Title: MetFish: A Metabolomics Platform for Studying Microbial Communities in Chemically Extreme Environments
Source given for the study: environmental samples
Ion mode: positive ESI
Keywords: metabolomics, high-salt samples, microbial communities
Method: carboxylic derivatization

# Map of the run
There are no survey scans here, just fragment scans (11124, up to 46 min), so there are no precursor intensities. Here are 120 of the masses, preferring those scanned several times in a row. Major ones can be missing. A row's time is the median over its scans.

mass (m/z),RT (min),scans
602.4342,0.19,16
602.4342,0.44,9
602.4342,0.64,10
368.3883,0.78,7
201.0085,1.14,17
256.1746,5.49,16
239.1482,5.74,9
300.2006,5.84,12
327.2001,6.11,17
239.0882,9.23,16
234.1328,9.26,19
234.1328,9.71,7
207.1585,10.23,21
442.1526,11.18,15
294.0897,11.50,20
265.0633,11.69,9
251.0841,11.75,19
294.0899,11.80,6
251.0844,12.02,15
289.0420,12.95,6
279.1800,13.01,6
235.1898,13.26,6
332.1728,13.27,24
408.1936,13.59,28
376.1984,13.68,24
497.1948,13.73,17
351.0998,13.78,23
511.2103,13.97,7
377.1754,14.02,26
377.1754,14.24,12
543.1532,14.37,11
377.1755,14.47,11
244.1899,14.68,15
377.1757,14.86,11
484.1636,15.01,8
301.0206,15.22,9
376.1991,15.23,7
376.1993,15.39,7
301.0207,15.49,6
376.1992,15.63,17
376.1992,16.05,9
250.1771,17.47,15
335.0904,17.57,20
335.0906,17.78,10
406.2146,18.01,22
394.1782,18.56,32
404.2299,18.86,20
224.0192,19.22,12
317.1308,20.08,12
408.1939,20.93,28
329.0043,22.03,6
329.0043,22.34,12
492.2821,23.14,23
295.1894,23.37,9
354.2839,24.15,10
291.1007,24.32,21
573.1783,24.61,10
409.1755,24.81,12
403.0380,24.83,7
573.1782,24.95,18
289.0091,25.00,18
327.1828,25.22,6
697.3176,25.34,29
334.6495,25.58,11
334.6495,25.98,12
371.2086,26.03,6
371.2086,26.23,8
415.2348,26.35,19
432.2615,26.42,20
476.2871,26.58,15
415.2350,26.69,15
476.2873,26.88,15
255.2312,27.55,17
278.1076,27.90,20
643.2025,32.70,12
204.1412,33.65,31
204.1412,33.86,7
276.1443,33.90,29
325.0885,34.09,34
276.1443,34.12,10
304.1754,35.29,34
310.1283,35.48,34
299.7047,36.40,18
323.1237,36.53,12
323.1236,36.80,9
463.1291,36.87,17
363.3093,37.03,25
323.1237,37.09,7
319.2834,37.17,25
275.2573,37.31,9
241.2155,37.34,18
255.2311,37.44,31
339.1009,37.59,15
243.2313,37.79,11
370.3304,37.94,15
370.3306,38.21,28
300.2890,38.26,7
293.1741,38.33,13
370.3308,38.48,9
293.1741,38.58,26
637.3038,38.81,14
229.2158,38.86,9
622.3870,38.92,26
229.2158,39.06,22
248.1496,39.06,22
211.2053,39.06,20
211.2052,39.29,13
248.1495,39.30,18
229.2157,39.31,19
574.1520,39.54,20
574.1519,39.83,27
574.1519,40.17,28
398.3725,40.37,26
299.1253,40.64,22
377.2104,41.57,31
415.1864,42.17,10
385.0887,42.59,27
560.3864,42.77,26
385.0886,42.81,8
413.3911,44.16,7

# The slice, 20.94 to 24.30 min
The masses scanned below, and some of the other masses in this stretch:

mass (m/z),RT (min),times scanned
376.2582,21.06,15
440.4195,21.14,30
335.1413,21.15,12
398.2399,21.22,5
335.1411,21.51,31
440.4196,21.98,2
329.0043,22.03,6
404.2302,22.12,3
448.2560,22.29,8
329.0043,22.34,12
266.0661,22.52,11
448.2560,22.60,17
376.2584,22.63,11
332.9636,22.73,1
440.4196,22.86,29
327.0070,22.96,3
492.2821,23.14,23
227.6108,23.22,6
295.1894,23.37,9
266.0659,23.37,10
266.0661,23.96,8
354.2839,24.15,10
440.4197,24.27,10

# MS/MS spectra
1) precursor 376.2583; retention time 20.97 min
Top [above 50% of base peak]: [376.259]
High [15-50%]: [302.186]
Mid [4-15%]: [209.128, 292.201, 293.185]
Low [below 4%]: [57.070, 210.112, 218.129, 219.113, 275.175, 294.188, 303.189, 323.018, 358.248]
[M+H]+ of C21H33N3O3, probably CC(C)(C)C(=O)Nc1cc(NC(=O)C(C)(C)C)cc(NC(=O)C(C)(C)C)c1. Class: Benzene and substituted derivatives.
Annotated peaks: 57.070 C4H9+ (piece *C(C)(C)C); 209.128 C11H17N2O2+; 275.175 C16H23N2O2+ (piece *c1cc(NC(=O)C(C)(C)C)cc(NC(=O)C(C)(C)C)c1); 292.201 C16H26N3O2+ (piece *Nc1cc(NC(=O)C(C)(C)C)cc(NC(=O)C(C)(C)C)c1); 293.185 C16H25N2O3+; 302.186 C17H24N3O2+; 376.259 C21H34N3O3+ (precursor)
Candidates for C21H33N3O3 [M+H]+, with the chance of each: CC(C)(C)C(=O)Nc1cc(NC(=O)C(C)(C)C)cc(NC(=O)C(C)(C)C)c1 (76%); other (24%)

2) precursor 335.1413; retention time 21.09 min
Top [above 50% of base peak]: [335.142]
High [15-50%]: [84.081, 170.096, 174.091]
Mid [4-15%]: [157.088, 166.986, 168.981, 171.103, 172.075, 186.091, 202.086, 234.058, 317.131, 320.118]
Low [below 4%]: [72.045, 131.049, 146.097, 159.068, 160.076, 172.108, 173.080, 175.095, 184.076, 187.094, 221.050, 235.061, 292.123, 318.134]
[M+H]+ of C17H22N2O3S; a weak lead is 1-[5-(dimethylamino)naphthalen-1-yl]sulfonylpiperidin-3-ol, CN(C)c1cccc2c(S(=O)(=O)N3CCCC(O)C3)cccc12 or something close to it. Class: Naphthalenes.
Annotated peaks: 84.081 C5H10N+; 131.049 C9H7O+; 146.097 C10H12N+; 157.088 C11H11N+•; 170.096 C12H12N+; 172.075 C11H10NO+; 174.091 C11H12NO+; 186.091 C12H12NO+; 202.086 C12H12NO2+; 234.058 C12H12NO2S+; 292.123 C15H20N2O2S+•; 317.131 C17H21N2O2S+; 320.118 C16H20N2O3S+•; 335.142 C17H23N2O3S+ (precursor)
Candidates for C17H22N2O3S [M+H]+, with the chance of each: 1-[5-(dimethylamino)naphthalen-1-yl]sulfonylpiperidin-3-ol, CN(C)c1cccc2c(S(=O)(=O)N3CCCC(O)C3)cccc12 (41%); 1-[5-(dimethylamino)naphthalen-1-yl]sulfonylpiperidin-4-ol, CN(C)c1cccc2c(S(=O)(=O)N3CCC(O)CC3)cccc12 (17%); CN(C)c1cccc2c(S(=O)(=O)N3CCCC3CO)cccc12 (4%); other (38%)

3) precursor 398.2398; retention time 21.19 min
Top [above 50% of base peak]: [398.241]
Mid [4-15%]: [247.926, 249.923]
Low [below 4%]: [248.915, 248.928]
The ion is C21H33N3NaO3+. This ion alone may not settle the call.

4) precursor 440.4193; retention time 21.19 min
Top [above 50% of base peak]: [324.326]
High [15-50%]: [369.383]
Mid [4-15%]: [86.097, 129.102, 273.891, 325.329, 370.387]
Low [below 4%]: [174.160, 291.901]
Formula candidates: C26H54N3O2+ 0.78. Top candidate: [M+H]+ of C26H53N3O2. Under C26H54N3O2+: assigned ions: 369.383 C23H49N2O+, 324.326 C21H42NO+, 129.102 C6H13N2O+, 86.097 C5H12N+.

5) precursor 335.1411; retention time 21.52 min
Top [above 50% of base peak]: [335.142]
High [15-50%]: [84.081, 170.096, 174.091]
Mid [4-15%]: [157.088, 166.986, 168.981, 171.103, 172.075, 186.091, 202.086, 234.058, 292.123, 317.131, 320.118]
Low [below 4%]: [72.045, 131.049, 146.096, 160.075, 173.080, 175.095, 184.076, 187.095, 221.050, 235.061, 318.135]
[M+H]+ of C17H22N2O3S; a weak lead is 1-[5-(dimethylamino)naphthalen-1-yl]sulfonylpiperidin-3-ol, CN(C)c1cccc2c(S(=O)(=O)N3CCCC(O)C3)cccc12 or something close to it. Class: Naphthalenes.
Annotated peaks: 84.081 C5H10N+; 131.049 C9H7O+; 146.096 C10H12N+; 157.088 C11H11N+•; 170.096 C12H12N+; 172.075 C11H10NO+; 174.091 C11H12NO+; 186.091 C12H12NO+; 202.086 C12H12NO2+; 234.058 C12H12NO2S+; 292.123 C15H20N2O2S+•; 317.131 C17H21N2O2S+; 320.118 C16H20N2O3S+•; 335.142 C17H23N2O3S+ (precursor)
Candidates for C17H22N2O3S [M+H]+, with the chance of each: 1-[5-(dimethylamino)naphthalen-1-yl]sulfonylpiperidin-3-ol, CN(C)c1cccc2c(S(=O)(=O)N3CCCC(O)C3)cccc12 (41%); 1-[5-(dimethylamino)naphthalen-1-yl]sulfonylpiperidin-4-ol, CN(C)c1cccc2c(S(=O)(=O)N3CCC(O)CC3)cccc12 (17%); CN(C)c1cccc2c(S(=O)(=O)N3CCCC3CO)cccc12 (4%); other (38%)

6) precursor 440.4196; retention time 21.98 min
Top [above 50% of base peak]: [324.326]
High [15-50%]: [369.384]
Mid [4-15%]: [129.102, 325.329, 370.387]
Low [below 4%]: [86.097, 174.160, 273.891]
Formula candidates: C26H54N3O2+ 0.79. Top candidate: [M+H]+ of C26H53N3O2. Under C26H54N3O2+: peaks explained: 369.384 C23H49N2O+, 324.326 C21H42NO+, 129.102 C6H13N2O+.

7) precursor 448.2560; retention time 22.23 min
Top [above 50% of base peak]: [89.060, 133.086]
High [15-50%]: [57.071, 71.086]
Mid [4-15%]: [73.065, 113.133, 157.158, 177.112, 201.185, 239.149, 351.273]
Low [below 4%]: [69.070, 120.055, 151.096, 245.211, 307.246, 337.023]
[M+NH4]+ of C18H38O9S; a weak lead is CCCCCCCCOCCOCCOCCOCCOCCOS(=O)(=O)O or something close to it. Class: Organic sulfuric acids and derivatives.
Annotated peaks: 57.071 C4H9+; 71.086 C5H11+; 73.065 C4H9O+; 89.060 C4H9O2+; 113.133 C8H17+; 133.086 C6H13O3+; 157.158 C10H21O+; 177.112 C8H17O4+; 201.185 C12H25O2+; 239.149 C10H23O6+
Candidates for C18H38O9S [M+NH4]+, with the chance of each: CCCCCCCCOCCOCCOCCOCCOCCOS(=O)(=O)O (36%); other (64%)

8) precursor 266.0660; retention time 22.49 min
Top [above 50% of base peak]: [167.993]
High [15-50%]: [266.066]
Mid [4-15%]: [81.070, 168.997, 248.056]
[M+H]+ of C13H15NOS2; a weak lead is 2-(1,3-benzothiazol-2-ylsulfanyl)cyclohexan-1-ol, OC1CCCCC1Sc1nc2ccccc2s1 or something close to it. Class: Benzothiazoles.
Annotated peaks: 81.070 C6H9+; 167.993 C7H6NS2+; 248.056 C13H14NS2+; 266.066 C13H16NOS2+ (precursor)
Candidates for C13H15NOS2 [M+H]+, with the chance of each: 2-(1,3-benzothiazol-2-ylsulfanyl)cyclohexan-1-ol, OC1CCCCC1Sc1nc2ccccc2s1 (46%); other (54%)

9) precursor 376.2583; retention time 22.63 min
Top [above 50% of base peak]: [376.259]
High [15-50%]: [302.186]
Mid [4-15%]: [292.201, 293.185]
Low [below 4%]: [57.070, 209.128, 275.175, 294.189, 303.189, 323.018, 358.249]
[M+H]+ of C21H33N3O3, probably CC(C)(C)C(=O)Nc1cc(NC(=O)C(C)(C)C)cc(NC(=O)C(C)(C)C)c1. Class: Benzene and substituted derivatives.
Annotated peaks: 57.070 C4H9+ (piece *C(C)(C)C); 209.128 C11H17N2O2+; 292.201 C16H26N3O2+ (piece *Nc1cc(NC(=O)C(C)(C)C)cc(NC(=O)C(C)(C)C)c1); 302.186 C17H24N3O2+; 358.249 C21H32N3O2+; 376.259 C21H34N3O3+ (precursor)
Candidates for C21H33N3O3 [M+H]+, with the chance of each: CC(C)(C)C(=O)Nc1cc(NC(=O)C(C)(C)C)cc(NC(=O)C(C)(C)C)c1 (76%); other (24%)

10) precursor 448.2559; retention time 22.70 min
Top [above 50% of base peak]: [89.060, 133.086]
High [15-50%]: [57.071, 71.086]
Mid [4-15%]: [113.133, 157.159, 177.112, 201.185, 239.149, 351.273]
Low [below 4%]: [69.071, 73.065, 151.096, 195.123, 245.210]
[M+NH4]+ of C18H38O9S; a weak lead is CCCCCCCCOCCOCCOCCOCCOCCOS(=O)(=O)O or something close to it. Class: Organic sulfuric acids and derivatives.
Annotated peaks: 57.071 C4H9+; 71.086 C5H11+; 89.060 C4H9O2+; 113.133 C8H17+; 133.086 C6H13O3+; 157.159 C10H21O+; 177.112 C8H17O4+; 201.185 C12H25O2+; 239.149 C10H23O6+; 351.273 C18H39O6+
Candidates for C18H38O9S [M+NH4]+, with the chance of each: CCCCCCCCOCCOCCOCCOCCOCCOS(=O)(=O)O (36%); other (64%)

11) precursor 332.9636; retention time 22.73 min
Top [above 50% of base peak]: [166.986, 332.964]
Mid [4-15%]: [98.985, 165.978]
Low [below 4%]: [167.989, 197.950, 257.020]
The ion at 166.986 would be the monomer if this is a proton-bound dimer. Formula candidates: C7H8N2NaO8P2+ 0.09.

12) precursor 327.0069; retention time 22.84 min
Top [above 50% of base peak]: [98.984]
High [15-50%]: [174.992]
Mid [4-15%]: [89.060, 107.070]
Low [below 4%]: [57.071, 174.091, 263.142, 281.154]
Ion formula probably C9H19Cl3O4P+. A better scan would help confirm this.

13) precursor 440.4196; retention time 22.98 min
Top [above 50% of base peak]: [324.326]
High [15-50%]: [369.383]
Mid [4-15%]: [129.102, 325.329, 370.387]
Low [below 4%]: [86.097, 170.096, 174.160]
Formula candidates: C26H54N3O2+ 0.78. Top candidate: [M+H]+ of C26H53N3O2. Under C26H54N3O2+: assigned ions: 369.383 C23H49N2O+, 324.326 C21H42NO+, 129.102 C6H13N2O+.

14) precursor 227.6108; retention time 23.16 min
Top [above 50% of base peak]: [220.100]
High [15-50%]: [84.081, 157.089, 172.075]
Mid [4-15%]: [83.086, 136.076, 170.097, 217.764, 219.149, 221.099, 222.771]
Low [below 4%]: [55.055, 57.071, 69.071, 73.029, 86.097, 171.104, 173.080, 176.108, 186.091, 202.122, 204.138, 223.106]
Unknown.

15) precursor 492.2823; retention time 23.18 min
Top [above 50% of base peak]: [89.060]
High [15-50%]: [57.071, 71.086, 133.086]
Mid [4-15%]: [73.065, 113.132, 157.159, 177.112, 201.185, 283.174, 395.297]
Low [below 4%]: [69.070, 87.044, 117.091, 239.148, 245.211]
[M+NH4]+ of C20H42O10S; a weak lead is CCCCCCCCOCCOCCOCCOCCOCCOCCOS(=O)(=O)O or something close to it. Class: Organic sulfuric acids and derivatives.
Annotated peaks: 57.071 C4H9+; 71.086 C5H11+; 73.065 C4H9O+; 89.060 C4H9O2+; 113.132 C8H17+; 133.086 C6H13O3+; 157.159 C10H21O+; 177.112 C8H17O4+; 201.185 C12H25O2+
Candidates for C20H42O10S [M+NH4]+, with the chance of each: CCCCCCCCOCCOCCOCCOCCOCCOCCOS(=O)(=O)O (42%); other (58%)

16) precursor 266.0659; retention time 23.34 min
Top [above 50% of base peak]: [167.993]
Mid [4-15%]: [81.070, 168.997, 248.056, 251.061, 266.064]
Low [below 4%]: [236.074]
[M+H]+ of C13H15NOS2; a weak lead is 2-(1,3-benzothiazol-2-ylsulfanyl)cyclohexan-1-ol, OC1CCCCC1Sc1nc2ccccc2s1 or something close to it. Class: Benzothiazoles.
Annotated peaks: 81.070 C6H9+; 167.993 C7H6NS2+; 248.056 C13H14NS2+; 266.064 C13H16NOS2+ (precursor)
Candidates for C13H15NOS2 [M+H]+, with the chance of each: 2-(1,3-benzothiazol-2-ylsulfanyl)cyclohexan-1-ol, OC1CCCCC1Sc1nc2ccccc2s1 (46%); other (54%)

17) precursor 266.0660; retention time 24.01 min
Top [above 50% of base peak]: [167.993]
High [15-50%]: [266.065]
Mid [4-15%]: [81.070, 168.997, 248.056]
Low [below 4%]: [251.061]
[M+H]+ of C13H15NOS2; a weak lead is 2-(1,3-benzothiazol-2-ylsulfanyl)cyclohexan-1-ol, OC1CCCCC1Sc1nc2ccccc2s1 or something close to it. Class: Benzothiazoles.
Annotated peaks: 81.070 C6H9+; 167.993 C7H6NS2+; 248.056 C13H14NS2+; 266.065 C13H16NOS2+ (precursor)
Candidates for C13H15NOS2 [M+H]+, with the chance of each: 2-(1,3-benzothiazol-2-ylsulfanyl)cyclohexan-1-ol, OC1CCCCC1Sc1nc2ccccc2s1 (46%); other (54%)

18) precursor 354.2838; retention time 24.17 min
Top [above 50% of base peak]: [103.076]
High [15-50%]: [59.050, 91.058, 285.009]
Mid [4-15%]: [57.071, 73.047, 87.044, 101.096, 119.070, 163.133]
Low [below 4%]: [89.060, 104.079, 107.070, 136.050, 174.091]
Ion C17H40NO6+, likely [M+NH4]+ of C17H36O6; structure open. Class: Organooxygen compounds.
Annotated peaks: 57.071 C4H9+; 59.050 C3H7O+; 87.044 C4H7O2+; 101.096 C6H13O+; 103.076 C5H11O2+; 119.070 C5H11O3+; 163.133 C8H19O3+
Candidates for C17H36O6 [M+NH4]+, with the chance of each: CCCCOCCOCCOCOCCOCCOCCCC (21%); CCCCCCOCCOCCOCCOCCOCCOC (7%); other (72%)

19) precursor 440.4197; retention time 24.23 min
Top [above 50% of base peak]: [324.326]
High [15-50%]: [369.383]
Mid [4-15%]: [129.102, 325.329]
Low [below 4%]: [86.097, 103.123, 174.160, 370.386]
Formula candidates: C26H54N3O2+ 0.80. Top candidate: [M+H]+ of C26H53N3O2. Under C26H54N3O2+: fragments: 369.383 C23H49N2O+, 324.326 C21H42NO+, 129.102 C6H13N2O+.

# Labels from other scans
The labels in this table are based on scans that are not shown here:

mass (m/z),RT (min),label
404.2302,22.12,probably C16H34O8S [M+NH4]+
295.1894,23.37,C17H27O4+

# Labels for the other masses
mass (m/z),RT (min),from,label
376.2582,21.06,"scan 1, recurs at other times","likely CC(C)(C)C(=O)Nc1cc(NC(=O)C(C)(C)C)cc(NC(=O)C(C)(C)C)c1, C21H33N3O3 [M+H]+, usually a lab contaminant (perhaps background, or a peak's tail)"
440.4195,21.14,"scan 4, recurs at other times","not assigned (perhaps background, or a peak's tail)"
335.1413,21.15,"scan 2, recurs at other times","tentatively 1-[5-(dimethylamino)naphthalen-1-yl]sulfonylpiperidin-3-ol or an isomer, C17H22N2O3S [M+H]+ (perhaps background, or a peak's tail)"
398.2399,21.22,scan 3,probably C21H33N3NaO3+
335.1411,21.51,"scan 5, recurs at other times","tentatively 1-[5-(dimethylamino)naphthalen-1-yl]sulfonylpiperidin-3-ol or an isomer, C17H22N2O3S [M+H]+ (perhaps background, or a peak's tail)"
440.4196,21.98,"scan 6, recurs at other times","not assigned (perhaps background, or a peak's tail)"
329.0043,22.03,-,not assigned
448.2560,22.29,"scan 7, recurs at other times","tentatively CCCCCCCCOCCOCCOCCOCCOCCOS(=O)(=O)O or an isomer, C18H38O9S [M+NH4]+, usually a lab contaminant (perhaps background, or a peak's tail)"
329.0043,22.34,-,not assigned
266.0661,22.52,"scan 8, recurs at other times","tentatively 2-(1,3-benzothiazol-2-ylsulfanyl)cyclohexan-1-ol or an isomer, C13H15NOS2 [M+H]+, usually a lab contaminant (perhaps background, or a peak's tail)"
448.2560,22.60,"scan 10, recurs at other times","tentatively CCCCCCCCOCCOCCOCCOCCOCCOS(=O)(=O)O or an isomer, C18H38O9S [M+NH4]+, usually a lab contaminant (perhaps background, or a peak's tail)"
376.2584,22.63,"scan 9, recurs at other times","likely CC(C)(C)C(=O)Nc1cc(NC(=O)C(C)(C)C)cc(NC(=O)C(C)(C)C)c1, C21H33N3O3 [M+H]+, usually a lab contaminant (perhaps background, or a peak's tail)"
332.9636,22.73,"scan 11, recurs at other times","not assigned (perhaps background, or a peak's tail)"
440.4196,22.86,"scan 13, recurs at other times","not assigned (perhaps background, or a peak's tail)"
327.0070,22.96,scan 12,tentatively C9H19Cl3O4P+
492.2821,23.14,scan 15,"tentatively CCCCCCCCOCCOCCOCCOCCOCCOCCOS(=O)(=O)O or an isomer, C20H42O10S [M+NH4]+, usually a lab contaminant"
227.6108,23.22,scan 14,not assigned
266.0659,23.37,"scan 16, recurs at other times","tentatively 2-(1,3-benzothiazol-2-ylsulfanyl)cyclohexan-1-ol or an isomer, C13H15NOS2 [M+H]+, usually a lab contaminant (perhaps background, or a peak's tail)"
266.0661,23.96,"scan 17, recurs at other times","tentatively 2-(1,3-benzothiazol-2-ylsulfanyl)cyclohexan-1-ol or an isomer, C13H15NOS2 [M+H]+, usually a lab contaminant (perhaps background, or a peak's tail)"
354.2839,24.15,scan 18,probably C17H36O6 [M+NH4]+
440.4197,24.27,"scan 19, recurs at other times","not assigned (perhaps background, or a peak's tail)"